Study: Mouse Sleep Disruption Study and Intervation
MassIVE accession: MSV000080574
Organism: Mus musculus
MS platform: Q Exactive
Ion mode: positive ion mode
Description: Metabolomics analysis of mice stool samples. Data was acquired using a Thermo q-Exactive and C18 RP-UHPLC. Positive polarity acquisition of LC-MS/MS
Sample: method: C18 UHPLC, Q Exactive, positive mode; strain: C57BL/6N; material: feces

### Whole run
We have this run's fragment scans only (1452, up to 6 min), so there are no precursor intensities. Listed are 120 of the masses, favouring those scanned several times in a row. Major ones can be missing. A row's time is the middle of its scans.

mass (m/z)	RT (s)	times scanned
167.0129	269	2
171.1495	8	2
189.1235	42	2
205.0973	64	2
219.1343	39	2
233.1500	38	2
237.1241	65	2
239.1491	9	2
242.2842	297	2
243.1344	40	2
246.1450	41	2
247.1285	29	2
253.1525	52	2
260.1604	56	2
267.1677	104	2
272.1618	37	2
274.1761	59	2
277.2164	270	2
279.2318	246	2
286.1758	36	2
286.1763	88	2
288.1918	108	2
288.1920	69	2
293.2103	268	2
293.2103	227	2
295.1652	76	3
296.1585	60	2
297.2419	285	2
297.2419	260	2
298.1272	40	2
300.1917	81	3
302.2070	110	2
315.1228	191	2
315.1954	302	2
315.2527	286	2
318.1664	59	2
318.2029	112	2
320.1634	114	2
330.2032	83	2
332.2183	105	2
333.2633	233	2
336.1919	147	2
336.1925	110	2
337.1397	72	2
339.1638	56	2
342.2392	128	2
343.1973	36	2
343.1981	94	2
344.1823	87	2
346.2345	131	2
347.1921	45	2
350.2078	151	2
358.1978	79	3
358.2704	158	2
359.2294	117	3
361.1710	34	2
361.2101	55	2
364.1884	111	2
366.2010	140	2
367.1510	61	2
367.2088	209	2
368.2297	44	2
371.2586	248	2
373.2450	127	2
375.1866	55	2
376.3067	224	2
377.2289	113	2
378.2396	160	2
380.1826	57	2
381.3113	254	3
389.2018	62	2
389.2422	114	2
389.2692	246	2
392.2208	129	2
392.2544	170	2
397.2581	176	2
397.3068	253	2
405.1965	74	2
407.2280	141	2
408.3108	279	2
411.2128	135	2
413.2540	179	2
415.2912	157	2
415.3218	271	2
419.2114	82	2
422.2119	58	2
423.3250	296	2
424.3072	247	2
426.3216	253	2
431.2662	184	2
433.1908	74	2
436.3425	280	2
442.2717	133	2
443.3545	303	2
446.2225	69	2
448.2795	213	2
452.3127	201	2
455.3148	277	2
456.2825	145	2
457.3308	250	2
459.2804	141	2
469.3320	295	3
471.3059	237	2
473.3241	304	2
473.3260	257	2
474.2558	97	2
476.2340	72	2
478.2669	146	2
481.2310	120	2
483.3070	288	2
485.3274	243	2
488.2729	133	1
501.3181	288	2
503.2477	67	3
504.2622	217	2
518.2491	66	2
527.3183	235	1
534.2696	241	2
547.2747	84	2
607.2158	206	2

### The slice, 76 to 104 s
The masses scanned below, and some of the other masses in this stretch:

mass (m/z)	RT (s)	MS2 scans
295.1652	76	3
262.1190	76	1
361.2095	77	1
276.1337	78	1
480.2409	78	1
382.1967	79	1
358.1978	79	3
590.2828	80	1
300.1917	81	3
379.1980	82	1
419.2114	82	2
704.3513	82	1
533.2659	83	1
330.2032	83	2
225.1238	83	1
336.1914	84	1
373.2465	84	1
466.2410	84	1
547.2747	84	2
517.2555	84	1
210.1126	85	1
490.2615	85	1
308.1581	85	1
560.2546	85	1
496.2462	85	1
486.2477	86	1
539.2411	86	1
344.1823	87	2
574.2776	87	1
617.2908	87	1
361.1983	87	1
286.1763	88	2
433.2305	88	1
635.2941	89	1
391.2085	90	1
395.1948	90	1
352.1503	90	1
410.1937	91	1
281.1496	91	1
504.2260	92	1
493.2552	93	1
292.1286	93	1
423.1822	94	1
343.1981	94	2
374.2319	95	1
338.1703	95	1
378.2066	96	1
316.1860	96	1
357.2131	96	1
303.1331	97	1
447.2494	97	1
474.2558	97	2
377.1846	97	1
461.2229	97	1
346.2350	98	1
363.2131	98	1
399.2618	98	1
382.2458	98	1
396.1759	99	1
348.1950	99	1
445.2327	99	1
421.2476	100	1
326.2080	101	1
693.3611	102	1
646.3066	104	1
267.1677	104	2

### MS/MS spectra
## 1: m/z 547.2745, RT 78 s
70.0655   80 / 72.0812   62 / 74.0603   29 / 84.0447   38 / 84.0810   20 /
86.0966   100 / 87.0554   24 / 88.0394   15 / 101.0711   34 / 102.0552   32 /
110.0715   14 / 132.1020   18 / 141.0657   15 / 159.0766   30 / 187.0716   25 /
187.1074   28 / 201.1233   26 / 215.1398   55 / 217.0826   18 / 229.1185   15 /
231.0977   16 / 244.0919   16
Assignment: Small ions: 141.0657 C6H9N2O2+, 102.0552 C4H8NO2+, 101.0711 C4H9N2O+, 88.0394 C3H6NO2+, 87.0554 C3H7N2O+, 86.0966 C5H12N+, 84.0810 C5H10N+, 84.0447 C4H6NO+, 74.0603 C3H8NO+, 72.0812 C4H10N+, 70.0655 C4H8N+.

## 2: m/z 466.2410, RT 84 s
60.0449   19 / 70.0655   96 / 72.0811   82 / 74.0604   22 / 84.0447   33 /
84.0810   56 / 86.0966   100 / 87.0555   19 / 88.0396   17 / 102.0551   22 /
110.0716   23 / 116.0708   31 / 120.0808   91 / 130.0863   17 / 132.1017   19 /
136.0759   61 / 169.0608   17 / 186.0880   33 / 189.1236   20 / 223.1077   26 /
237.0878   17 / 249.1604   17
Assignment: Small ions: 169.0608 C7H9N2O3+, 116.0708 C5H10NO2+, 102.0551 C4H8NO2+, 88.0396 C3H6NO2+, 87.0555 C3H7N2O+, 86.0966 C5H12N+, 84.0810 C5H10N+, 84.0447 C4H6NO+, 74.0604 C3H8NO+, 72.0811 C4H10N+, 70.0655 C4H8N+, 60.0449 C2H6NO+.

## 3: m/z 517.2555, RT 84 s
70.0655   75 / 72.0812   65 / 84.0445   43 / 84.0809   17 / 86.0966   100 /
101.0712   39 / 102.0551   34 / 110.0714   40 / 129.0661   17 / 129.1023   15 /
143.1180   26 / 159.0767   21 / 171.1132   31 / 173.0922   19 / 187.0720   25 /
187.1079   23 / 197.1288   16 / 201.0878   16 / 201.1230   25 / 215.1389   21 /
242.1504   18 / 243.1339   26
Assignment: Small ions: 102.0551 C4H8NO2+, 101.0712 C4H9N2O+, 86.0966 C5H12N+, 84.0809 C5H10N+, 84.0445 C4H6NO+, 72.0812 C4H10N+, 70.0655 C4H8N+. Candidate ion formulas, none certain: C27H37N2O8+, score 0.09.

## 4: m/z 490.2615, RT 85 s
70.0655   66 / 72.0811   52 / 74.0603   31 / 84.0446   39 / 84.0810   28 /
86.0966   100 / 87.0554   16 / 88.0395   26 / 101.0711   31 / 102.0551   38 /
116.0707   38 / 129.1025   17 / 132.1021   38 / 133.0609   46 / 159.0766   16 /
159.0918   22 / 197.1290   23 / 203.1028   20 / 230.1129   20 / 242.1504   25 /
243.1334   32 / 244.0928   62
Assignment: Small ions: 159.0918 C10H11N2+, 116.0707 C5H10NO2+, 102.0551 C4H8NO2+, 101.0711 C4H9N2O+, 88.0395 C3H6NO2+, 87.0554 C3H7N2O+, 86.0966 C5H12N+, 84.0810 C5H10N+, 84.0446 C4H6NO+, 74.0603 C3H8NO+, 72.0811 C4H10N+, 70.0655 C4H8N+.

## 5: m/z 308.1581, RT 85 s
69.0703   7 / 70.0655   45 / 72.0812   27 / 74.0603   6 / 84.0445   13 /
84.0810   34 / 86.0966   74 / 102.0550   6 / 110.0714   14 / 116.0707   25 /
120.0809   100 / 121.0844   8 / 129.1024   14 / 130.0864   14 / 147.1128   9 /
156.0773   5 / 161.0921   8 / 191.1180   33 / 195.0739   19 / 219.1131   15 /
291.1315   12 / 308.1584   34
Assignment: Tentative composition C13H23N3NaO4+. This ion alone may not settle the call.
Peak assignments: 308.1584 precursor; 291.1315 C13H20N2NaO4+ loss of NH3; 219.1131 C12H15N2O2+; 195.0739 C7H12N2NaO3+; 191.1180 C11H15N2O+; 161.0921 C6H13N2O3+; 156.0773 C6H10N3O2+; 147.1128 C6H15N2O2+; 130.0864 C6H12NO2+; 129.1024 C6H13N2O+; 116.0707 C5H10NO2+; 110.0714 C5H8N3+; 102.0550 C4H8NO2+; 86.0966 C5H12N+; 84.0810 C5H10N+; 84.0445 C4H6NO+; 74.0603 C3H8NO+; 72.0812 C4H10N+; 70.0655 C4H8N+; 69.0703 C5H9+

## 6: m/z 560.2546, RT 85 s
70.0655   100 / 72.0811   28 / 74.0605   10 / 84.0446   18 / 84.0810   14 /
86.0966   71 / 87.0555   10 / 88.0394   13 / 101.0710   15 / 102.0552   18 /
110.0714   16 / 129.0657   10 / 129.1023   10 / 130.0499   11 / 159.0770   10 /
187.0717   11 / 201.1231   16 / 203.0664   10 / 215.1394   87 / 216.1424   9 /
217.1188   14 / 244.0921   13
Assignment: Tentative composition C23H38N5O11+.
Peak assignments: 244.0921 C9H14N3O5+; 217.1188 C9H17N2O4+; 215.1394 C10H19N2O3+; 203.0664 C7H11N2O5+; 201.1231 C9H17N2O3+; 187.0717 C7H11N2O4+; 159.0770 C6H11N2O3+; 130.0499 C5H8NO3+; 129.1023 C6H13N2O+; 129.0657 C5H9N2O2+; 110.0714 C5H8N3+; 102.0552 C4H8NO2+; 101.0710 C4H9N2O+; 88.0394 C3H6NO2+; 87.0555 C3H7N2O+; 86.0966 C5H12N+; 84.0810 C5H10N+; 84.0446 C4H6NO+; 74.0605 C3H8NO+; 72.0811 C4H10N+; 70.0655 C4H8N+

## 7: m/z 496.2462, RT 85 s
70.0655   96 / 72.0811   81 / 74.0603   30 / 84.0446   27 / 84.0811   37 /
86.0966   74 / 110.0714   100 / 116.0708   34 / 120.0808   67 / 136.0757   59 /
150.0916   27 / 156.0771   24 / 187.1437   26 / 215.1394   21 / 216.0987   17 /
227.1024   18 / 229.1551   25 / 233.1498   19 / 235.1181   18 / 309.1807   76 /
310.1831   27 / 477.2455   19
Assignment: Small ions: 116.0708 C5H10NO2+, 86.0966 C5H12N+, 84.0811 C5H10N+, 84.0446 C4H6NO+, 74.0603 C3H8NO+, 72.0811 C4H10N+, 70.0655 C4H8N+.

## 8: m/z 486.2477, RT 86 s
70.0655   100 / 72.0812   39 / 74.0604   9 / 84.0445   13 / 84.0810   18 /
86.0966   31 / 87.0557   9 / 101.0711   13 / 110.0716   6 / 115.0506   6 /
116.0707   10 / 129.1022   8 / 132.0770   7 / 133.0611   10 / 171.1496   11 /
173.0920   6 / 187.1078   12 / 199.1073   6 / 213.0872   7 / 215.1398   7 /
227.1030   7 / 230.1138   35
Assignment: Small ions: 173.0920 C7H13N2O3+, 116.0707 C5H10NO2+, 101.0711 C4H9N2O+, 87.0557 C3H7N2O+, 86.0966 C5H12N+, 84.0810 C5H10N+, 84.0445 C4H6NO+, 74.0604 C3H8NO+, 72.0812 C4H10N+, 70.0655 C4H8N+.

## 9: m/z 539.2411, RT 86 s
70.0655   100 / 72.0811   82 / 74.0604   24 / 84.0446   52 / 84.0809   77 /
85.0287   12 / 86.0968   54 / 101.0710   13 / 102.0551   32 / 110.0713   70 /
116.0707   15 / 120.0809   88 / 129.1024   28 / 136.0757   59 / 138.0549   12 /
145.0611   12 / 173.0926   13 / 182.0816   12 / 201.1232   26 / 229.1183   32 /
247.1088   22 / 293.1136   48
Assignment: Small ions: 116.0707 C5H10NO2+, 102.0551 C4H8NO2+, 101.0710 C4H9N2O+, 86.0968 C5H12N+, 85.0287 C4H5O2+, 84.0809 C5H10N+, 84.0446 C4H6NO+, 74.0604 C3H8NO+, 72.0811 C4H10N+, 70.0655 C4H8N+.

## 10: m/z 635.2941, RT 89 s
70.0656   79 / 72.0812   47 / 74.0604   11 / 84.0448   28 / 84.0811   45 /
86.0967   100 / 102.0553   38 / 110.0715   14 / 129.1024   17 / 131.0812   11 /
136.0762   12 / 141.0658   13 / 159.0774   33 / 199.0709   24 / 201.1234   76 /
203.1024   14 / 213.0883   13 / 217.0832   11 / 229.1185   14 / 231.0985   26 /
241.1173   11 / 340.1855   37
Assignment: Small ions: 141.0658 C6H9N2O2+, 131.0812 C5H11N2O2+, 102.0553 C4H8NO2+, 86.0967 C5H12N+, 84.0811 C5H10N+, 84.0448 C4H6NO+, 74.0604 C3H8NO+, 72.0812 C4H10N+, 70.0656 C4H8N+.

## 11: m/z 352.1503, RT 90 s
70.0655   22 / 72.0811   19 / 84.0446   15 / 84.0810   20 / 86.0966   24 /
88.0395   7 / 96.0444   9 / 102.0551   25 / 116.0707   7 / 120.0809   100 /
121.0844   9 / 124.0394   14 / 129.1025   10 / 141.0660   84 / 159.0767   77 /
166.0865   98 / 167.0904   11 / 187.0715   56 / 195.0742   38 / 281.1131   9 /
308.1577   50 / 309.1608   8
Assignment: Tentatively Gly-Glu-Phe, NCC(=O)NC(CCC(=O)O)C(=O)NC(Cc1ccccc1)C(=O)O or a related isomer (C16H21N3O6, [M+H]+). Likely class: Carboxylic acids and derivatives.
Peak assignments: 281.1131 C13H17N2O5+ loss of C3H5NO; 187.0715 C7H11N2O4+; 166.0865 C9H12NO2+; 159.0767 C6H11N2O3+; 141.0660 C6H9N2O2+; 129.1025 C6H13N2O+; 124.0394 C6H6NO2+; 116.0707 C5H10NO2+; 102.0551 C4H8NO2+; 96.0444 C5H6NO+; 88.0395 C3H6NO2+; 86.0966 C5H12N+; 84.0810 C5H10N+; 84.0446 C4H6NO+; 72.0811 C4H10N+; 70.0655 C4H8N+

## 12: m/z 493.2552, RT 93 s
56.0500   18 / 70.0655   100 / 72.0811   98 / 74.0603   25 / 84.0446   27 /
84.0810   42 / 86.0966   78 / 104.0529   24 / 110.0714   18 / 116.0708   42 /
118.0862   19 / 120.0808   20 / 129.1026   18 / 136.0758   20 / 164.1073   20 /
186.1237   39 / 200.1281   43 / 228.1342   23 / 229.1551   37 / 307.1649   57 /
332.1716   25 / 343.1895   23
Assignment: Small ions: 118.0862 C5H12NO2+, 116.0708 C5H10NO2+, 86.0966 C5H12N+, 84.0810 C5H10N+, 84.0446 C4H6NO+, 74.0603 C3H8NO+, 72.0811 C4H10N+, 70.0655 C4H8N+, 56.0500 C3H6N+.

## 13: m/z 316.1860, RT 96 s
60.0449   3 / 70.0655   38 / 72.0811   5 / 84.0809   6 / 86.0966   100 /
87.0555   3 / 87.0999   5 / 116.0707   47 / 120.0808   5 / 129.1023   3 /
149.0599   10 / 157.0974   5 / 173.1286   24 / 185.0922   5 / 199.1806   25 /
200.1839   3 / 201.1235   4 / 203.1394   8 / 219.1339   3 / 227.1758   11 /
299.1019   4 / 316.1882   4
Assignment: Ion C14H26N3O5+, likely [M+H]+ of C14H25N3O5; structure open.
Peak assignments: 316.1882 precursor; 227.1758 C12H23N2O2+ loss of C2H3NO3; 203.1394 C9H19N2O3+; 201.1235 C9H17N2O3+; 199.1806 C11H23N2O+; 185.0922 C8H13N2O3+; 173.1286 C8H17N2O2+; 157.0974 C7H13N2O2+; 149.0599 C9H9O2+; 116.0707 C5H10NO2+; 86.0966 C5H12N+; 84.0809 C5H10N+; 72.0811 C4H10N+; 70.0655 C4H8N+
Ranked candidates for C14H25N3O5 [M+H]+: Ser-Ile-Pro, CCC(C)C(NC(=O)C(N)CO)C(=O)N1CCCC1C(=O)O 17%; Ser-Leu-Pro, CC(C)CC(NC(=O)C(N)CO)C(=O)N1CCCC1C(=O)O 5%; Ile-Ser-Pro, CCC(C)C(N)C(=O)NC(CO)C(=O)N1CCCC1C(=O)O 5%; other 73%

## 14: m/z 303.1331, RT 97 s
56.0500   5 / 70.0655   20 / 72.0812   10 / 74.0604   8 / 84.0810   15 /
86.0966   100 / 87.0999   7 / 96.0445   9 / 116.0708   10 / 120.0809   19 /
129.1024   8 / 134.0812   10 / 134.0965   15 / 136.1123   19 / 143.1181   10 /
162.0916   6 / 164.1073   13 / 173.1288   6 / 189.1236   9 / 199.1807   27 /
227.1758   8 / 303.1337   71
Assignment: [M+H]+ of C16H18N2O4; best candidate, uncertain: Aspergillspin B, OCC(O)C(O)CC(O)c1nccc2c1[nH]c1ccccc12. A better scan would help confirm this.
Peak assignments: 303.1337 precursor; 164.1073 C10H14NO+; 162.0916 C10H12NO+; 136.1123 C9H14N+; 134.0965 C9H12N+; 134.0812 C5H12NO3+; 129.1024 C6H13N2O+; 116.0708 C5H10NO2+; 96.0445 C5H6NO+; 86.0966 C5H12N+; 84.0810 C5H10N+; 74.0604 C3H8NO+; 72.0812 C4H10N+; 70.0655 C4H8N+; 56.0500 C3H6N+
Ranked candidates for C16H18N2O4 [M+H]+: Aspergillspin B, OCC(O)C(O)CC(O)c1nccc2c1[nH]c1ccccc12 51%; other 49%

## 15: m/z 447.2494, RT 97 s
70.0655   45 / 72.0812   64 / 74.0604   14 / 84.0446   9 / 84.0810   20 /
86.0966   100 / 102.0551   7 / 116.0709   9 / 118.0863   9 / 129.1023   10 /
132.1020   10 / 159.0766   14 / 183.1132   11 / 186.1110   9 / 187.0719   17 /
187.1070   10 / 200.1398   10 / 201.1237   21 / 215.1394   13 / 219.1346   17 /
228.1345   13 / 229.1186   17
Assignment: Small ions: 118.0863 C5H12NO2+, 116.0709 C5H10NO2+, 102.0551 C4H8NO2+, 86.0966 C5H12N+, 84.0810 C5H10N+, 84.0446 C4H6NO+, 74.0604 C3H8NO+, 72.0812 C4H10N+, 70.0655 C4H8N+. Candidate ion formulas, none certain: C24H35N2O6+, score 0.25.

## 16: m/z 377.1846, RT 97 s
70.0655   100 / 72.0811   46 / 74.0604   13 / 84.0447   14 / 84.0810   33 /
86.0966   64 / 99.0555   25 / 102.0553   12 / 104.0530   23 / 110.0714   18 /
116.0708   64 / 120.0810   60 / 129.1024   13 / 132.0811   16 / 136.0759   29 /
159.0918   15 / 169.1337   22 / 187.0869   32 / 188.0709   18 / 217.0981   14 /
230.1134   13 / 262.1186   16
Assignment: Ion C15H29N4O5S+, likely [M+H]+ of C15H28N4O5S; structure open. A better scan would help confirm this.
Peak assignments: 262.1186 C13H16N3O3+; 230.1134 C9H16N3O4+; 217.0981 C12H13N2O2+; 188.0709 C11H10NO2+; 187.0869 C11H11N2O+; 169.1337 C9H17N2O+; 159.0918 C10H11N2+; 136.0759 C8H10NO+; 132.0811 C9H10N+; 129.1024 C6H13N2O+; 116.0708 C5H10NO2+; 110.0714 C5H8N3+; 104.0530 C4H10NS+; 102.0553 C4H8NO2+; 99.0555 C4H7N2O+; 86.0966 C5H12N+; 84.0810 C5H10N+; 84.0447 C4H6NO+; 74.0604 C3H8NO+; 72.0811 C4H10N+; 70.0655 C4H8N+

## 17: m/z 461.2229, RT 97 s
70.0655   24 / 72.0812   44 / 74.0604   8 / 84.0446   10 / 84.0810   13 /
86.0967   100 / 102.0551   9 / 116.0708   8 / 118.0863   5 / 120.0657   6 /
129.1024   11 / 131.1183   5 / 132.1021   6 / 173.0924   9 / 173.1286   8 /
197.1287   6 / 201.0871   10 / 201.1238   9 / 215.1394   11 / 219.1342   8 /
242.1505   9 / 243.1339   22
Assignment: Ion C19H33N4O9+, likely [M+H]+ of C19H32N4O9; structure open. Likely class: Polypeptides.
Peak assignments: 243.1339 C11H19N2O4+; 242.1505 C11H20N3O3+; 219.1342 C9H19N2O4+; 215.1394 C10H19N2O3+; 201.1238 C9H17N2O3+; 201.0871 C8H13N2O4+; 197.1287 C10H17N2O2+; 173.1286 C8H17N2O2+; 173.0924 C7H13N2O3+; 132.1021 C6H14NO2+; 131.1183 C6H15N2O+; 129.1024 C6H13N2O+; 118.0863 C5H12NO2+; 116.0708 C5H10NO2+; 102.0551 C4H8NO2+; 86.0967 C5H12N+; 84.0810 C5H10N+; 84.0446 C4H6NO+; 74.0604 C3H8NO+; 72.0812 C4H10N+; 70.0655 C4H8N+

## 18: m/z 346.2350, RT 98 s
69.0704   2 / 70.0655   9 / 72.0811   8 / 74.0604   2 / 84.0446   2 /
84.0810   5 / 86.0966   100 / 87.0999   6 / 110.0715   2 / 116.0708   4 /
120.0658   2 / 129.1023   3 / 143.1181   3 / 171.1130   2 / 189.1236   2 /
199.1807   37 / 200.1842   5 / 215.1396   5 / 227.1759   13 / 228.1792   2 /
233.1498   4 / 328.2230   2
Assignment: Tentatively Leu-Leu-Thr, CC(C)CC(N)C(=O)NC(CC(C)C)C(=O)NC(C(=O)O)C(C)O or a related isomer (C16H31N3O5, [M+H]+). Likely class: Polypeptides.
Peak assignments: 227.1759 C12H23N2O2+; 215.1396 C10H19N2O3+; 199.1807 C11H23N2O+; 86.0966 C5H12N+; 84.0810 C5H10N+; 72.0811 C4H10N+; 70.0655 C4H8N+

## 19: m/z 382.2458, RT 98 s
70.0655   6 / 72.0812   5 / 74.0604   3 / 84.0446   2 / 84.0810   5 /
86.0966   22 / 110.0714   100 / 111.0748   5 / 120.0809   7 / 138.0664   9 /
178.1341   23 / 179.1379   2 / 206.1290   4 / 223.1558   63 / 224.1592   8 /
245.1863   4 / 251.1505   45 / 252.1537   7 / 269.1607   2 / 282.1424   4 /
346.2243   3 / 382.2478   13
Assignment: Ion C18H32N5O4+, likely [M+H]+ of C18H31N5O4; structure open. Likely class: Polypeptides.
Peak assignments: 382.2478 precursor; 251.1505 C12H19N4O2+; 245.1863 C12H25N2O3+; 223.1558 C11H19N4O+; 178.1341 C10H16N3+; 138.0664 C6H8N3O+; 110.0714 C5H8N3+; 86.0966 C5H12N+; 84.0810 C5H10N+; 72.0812 C4H10N+; 70.0655 C4H8N+
Ranked candidates for C18H31N5O4 [M+H]+: CC(C)CC(NC(=O)C(CC(C)C)NC(=O)C(N)Cc1cnc[nH]1)C(=O)O 16%; CCC(C)C(NC(=O)C(CC(C)C)NC(=O)C(N)Cc1cnc[nH]1)C(=O)O 8%; CCC(C)C(NC(=O)C(NC(=O)C(N)Cc1cnc[nH]1)C(C)CC)C(=O)O 8%; CCC(C)C(NC(=O)C(N)Cc1cnc[nH]1)C(=O)NC(CC(C)C)C(=O)O 6%; other 62%

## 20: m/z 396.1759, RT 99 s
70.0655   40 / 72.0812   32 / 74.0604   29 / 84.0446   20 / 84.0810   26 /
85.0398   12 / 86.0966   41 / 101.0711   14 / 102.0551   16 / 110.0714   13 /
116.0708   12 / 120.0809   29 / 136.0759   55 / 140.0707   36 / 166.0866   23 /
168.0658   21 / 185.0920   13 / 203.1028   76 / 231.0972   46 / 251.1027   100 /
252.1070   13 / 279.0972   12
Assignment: Tentatively Asp-Tyr-Val, CC(C)C(NC(=O)C(Cc1ccc(O)cc1)NC(=O)C(N)CC(=O)O)C(=O)O or a related isomer (C18H25N3O7, [M+H]+).
Peak assignments: 279.0972 C13H15N2O5+; 251.1027 C12H15N2O4+; 231.0972 C9H15N2O5+; 203.1028 C8H15N2O4+; 185.0920 C8H13N2O3+; 168.0658 C8H10NO3+; 166.0866 C9H12NO2+; 140.0707 C7H10NO2+; 136.0759 C8H10NO+; 116.0708 C5H10NO2+; 110.0714 C5H8N3+; 102.0551 C4H8NO2+; 101.0711 C4H9N2O+; 86.0966 C5H12N+; 85.0398 C3H5N2O+; 84.0810 C5H10N+; 84.0446 C4H6NO+; 74.0604 C3H8NO+; 72.0812 C4H10N+; 70.0655 C4H8N+
Ranked candidates for C18H25N3O7 [M+H]+: Asp-Tyr-Val, CC(C)C(NC(=O)C(Cc1ccc(O)cc1)NC(=O)C(N)CC(=O)O)C(=O)O 39%; other 61%

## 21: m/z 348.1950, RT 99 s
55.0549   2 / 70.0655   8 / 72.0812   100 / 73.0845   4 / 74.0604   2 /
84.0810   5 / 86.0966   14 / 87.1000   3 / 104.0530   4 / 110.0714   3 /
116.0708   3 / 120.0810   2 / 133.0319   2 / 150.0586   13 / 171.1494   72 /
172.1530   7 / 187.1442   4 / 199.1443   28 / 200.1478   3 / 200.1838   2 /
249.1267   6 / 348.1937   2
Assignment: Tentatively Val-Val-Met, CSCCC(NC(=O)C(NC(=O)C(N)C(C)C)C(C)C)C(=O)O or a related isomer (C15H29N3O4S, [M+H]+).
Peak assignments: 348.1937 precursor; 249.1267 C10H21N2O3S+ loss of C5H9NO; 199.1443 C10H19N2O2+; 187.1442 C9H19N2O2+; 171.1494 C9H19N2O+; 150.0586 C5H12NO2S+; 86.0966 C5H12N+; 84.0810 C5H10N+; 72.0812 C4H10N+; 70.0655 C4H8N+

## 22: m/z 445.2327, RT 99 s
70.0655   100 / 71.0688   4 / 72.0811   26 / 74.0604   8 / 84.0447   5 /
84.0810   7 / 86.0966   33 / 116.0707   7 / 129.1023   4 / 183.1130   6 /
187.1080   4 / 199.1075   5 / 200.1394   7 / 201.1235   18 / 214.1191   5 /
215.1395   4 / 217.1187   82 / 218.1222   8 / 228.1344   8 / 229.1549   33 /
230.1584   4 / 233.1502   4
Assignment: Ion C19H33N4O8+, likely [M+H]+ of C19H32N4O8; structure open. A better scan would help confirm this.
Peak assignments: 229.1549 C11H21N2O3+; 228.1344 C10H18N3O3+; 217.1187 C9H17N2O4+; 215.1395 C10H19N2O3+; 214.1191 C9H16N3O3+; 201.1235 C9H17N2O3+; 200.1394 C9H18N3O2+; 199.1075 C9H15N2O3+; 187.1080 C8H15N2O3+; 183.1130 C9H15N2O2+; 129.1023 C6H13N2O+; 116.0707 C5H10NO2+; 86.0966 C5H12N+; 84.0810 C5H10N+; 84.0447 C4H6NO+; 74.0604 C3H8NO+; 72.0811 C4H10N+; 70.0655 C4H8N+

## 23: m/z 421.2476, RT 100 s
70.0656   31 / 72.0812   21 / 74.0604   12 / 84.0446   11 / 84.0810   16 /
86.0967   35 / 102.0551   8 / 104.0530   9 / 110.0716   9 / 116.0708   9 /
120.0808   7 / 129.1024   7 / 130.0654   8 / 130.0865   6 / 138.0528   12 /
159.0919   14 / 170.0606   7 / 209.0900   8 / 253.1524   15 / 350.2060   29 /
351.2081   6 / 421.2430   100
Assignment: Small ions: 159.0919 C10H11N2+, 130.0654 C9H8N+, 116.0708 C5H10NO2+, 102.0551 C4H8NO2+, 86.0967 C5H12N+, 84.0810 C5H10N+, 84.0446 C4H6NO+, 74.0604 C3H8NO+, 72.0812 C4H10N+, 70.0656 C4H8N+.

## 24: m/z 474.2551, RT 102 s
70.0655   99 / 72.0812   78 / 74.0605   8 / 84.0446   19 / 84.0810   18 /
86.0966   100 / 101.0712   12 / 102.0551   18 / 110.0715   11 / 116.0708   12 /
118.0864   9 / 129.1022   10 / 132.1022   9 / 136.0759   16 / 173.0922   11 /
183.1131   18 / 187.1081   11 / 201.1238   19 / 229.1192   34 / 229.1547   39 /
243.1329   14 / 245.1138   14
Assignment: Tentative composition C20H36N5O8+.
Peak assignments: 245.1138 C10H17N2O5+; 229.1547 C11H21N2O3+; 229.1192 C10H17N2O4+; 201.1238 C9H17N2O3+; 187.1081 C8H15N2O3+; 183.1131 C9H15N2O2+; 173.0922 C7H13N2O3+; 136.0759 C8H10NO+; 132.1022 C6H14NO2+; 129.1022 C6H13N2O+; 118.0864 C5H12NO2+; 116.0708 C5H10NO2+; 110.0715 C5H8N3+; 102.0551 C4H8NO2+; 101.0712 C4H9N2O+; 86.0966 C5H12N+; 84.0810 C5H10N+; 84.0446 C4H6NO+; 74.0605 C3H8NO+; 72.0812 C4H10N+; 70.0655 C4H8N+

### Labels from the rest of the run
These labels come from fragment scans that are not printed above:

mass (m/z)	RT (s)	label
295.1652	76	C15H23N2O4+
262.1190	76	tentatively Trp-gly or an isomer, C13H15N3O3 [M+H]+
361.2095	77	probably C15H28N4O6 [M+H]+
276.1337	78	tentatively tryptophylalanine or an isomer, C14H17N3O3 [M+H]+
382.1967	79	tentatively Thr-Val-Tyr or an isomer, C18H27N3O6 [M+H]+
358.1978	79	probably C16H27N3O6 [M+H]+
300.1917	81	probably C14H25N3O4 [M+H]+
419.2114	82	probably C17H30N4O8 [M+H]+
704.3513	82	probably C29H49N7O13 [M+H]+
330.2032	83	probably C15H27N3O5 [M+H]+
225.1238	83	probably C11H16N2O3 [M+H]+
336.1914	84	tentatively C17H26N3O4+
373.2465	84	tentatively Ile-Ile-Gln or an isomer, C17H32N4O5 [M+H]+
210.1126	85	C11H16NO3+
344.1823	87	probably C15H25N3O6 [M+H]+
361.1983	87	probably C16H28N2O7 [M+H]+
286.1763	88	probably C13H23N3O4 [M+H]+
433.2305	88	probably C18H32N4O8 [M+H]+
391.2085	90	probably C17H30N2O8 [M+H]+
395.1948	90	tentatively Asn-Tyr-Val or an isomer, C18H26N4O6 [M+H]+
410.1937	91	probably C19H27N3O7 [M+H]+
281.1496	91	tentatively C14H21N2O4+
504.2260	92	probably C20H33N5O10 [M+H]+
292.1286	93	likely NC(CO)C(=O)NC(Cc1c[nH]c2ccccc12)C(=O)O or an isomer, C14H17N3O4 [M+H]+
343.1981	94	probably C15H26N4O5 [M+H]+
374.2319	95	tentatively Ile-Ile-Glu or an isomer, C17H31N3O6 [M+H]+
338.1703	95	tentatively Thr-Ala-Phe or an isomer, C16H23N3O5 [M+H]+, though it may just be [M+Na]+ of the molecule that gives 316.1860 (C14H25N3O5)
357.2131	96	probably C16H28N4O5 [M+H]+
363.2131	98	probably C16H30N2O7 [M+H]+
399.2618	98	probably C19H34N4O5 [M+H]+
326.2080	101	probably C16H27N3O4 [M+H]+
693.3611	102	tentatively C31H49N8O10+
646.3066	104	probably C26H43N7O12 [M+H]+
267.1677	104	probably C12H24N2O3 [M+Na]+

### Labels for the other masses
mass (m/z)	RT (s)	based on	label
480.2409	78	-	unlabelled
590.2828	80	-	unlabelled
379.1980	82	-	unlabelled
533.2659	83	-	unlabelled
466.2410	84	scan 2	unlabelled
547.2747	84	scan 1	unlabelled
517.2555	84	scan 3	unlabelled
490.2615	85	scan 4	unlabelled
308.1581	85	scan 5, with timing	probably [M+Na]+ of the molecule that gives 286.1763 (C13H23N3O4)
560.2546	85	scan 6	tentatively C23H38N5O11+
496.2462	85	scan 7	unlabelled
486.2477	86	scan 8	unlabelled
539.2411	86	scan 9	unlabelled
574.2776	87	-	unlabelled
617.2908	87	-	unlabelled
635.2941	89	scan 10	unlabelled
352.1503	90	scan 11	tentatively Gly-Glu-Phe or an isomer, C16H21N3O6 [M+H]+
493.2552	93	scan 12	unlabelled
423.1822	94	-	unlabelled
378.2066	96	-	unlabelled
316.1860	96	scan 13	probably C14H25N3O5 [M+H]+
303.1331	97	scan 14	tentatively Aspergillspin B, C16H18N2O4 [M+H]+
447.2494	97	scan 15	unlabelled
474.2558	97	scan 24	tentatively C20H36N5O8+
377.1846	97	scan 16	probably C15H28N4O5S [M+H]+
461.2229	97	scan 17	probably C19H32N4O9 [M+H]+
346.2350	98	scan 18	tentatively Leu-Leu-Thr or an isomer, C16H31N3O5 [M+H]+
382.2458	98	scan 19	probably C18H31N5O4 [M+H]+
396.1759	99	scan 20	tentatively Asp-Tyr-Val or an isomer, C18H25N3O7 [M+H]+
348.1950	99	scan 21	tentatively Val-Val-Met or an isomer, C15H29N3O4S [M+H]+
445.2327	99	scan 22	probably C19H32N4O8 [M+H]+
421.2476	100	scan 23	unlabelled

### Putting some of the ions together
- At 88 s, 2 masses probably come from one molecule, C13H23N3O4: 286.1763 [M+H]+ and 308.1581 [M+Na]+.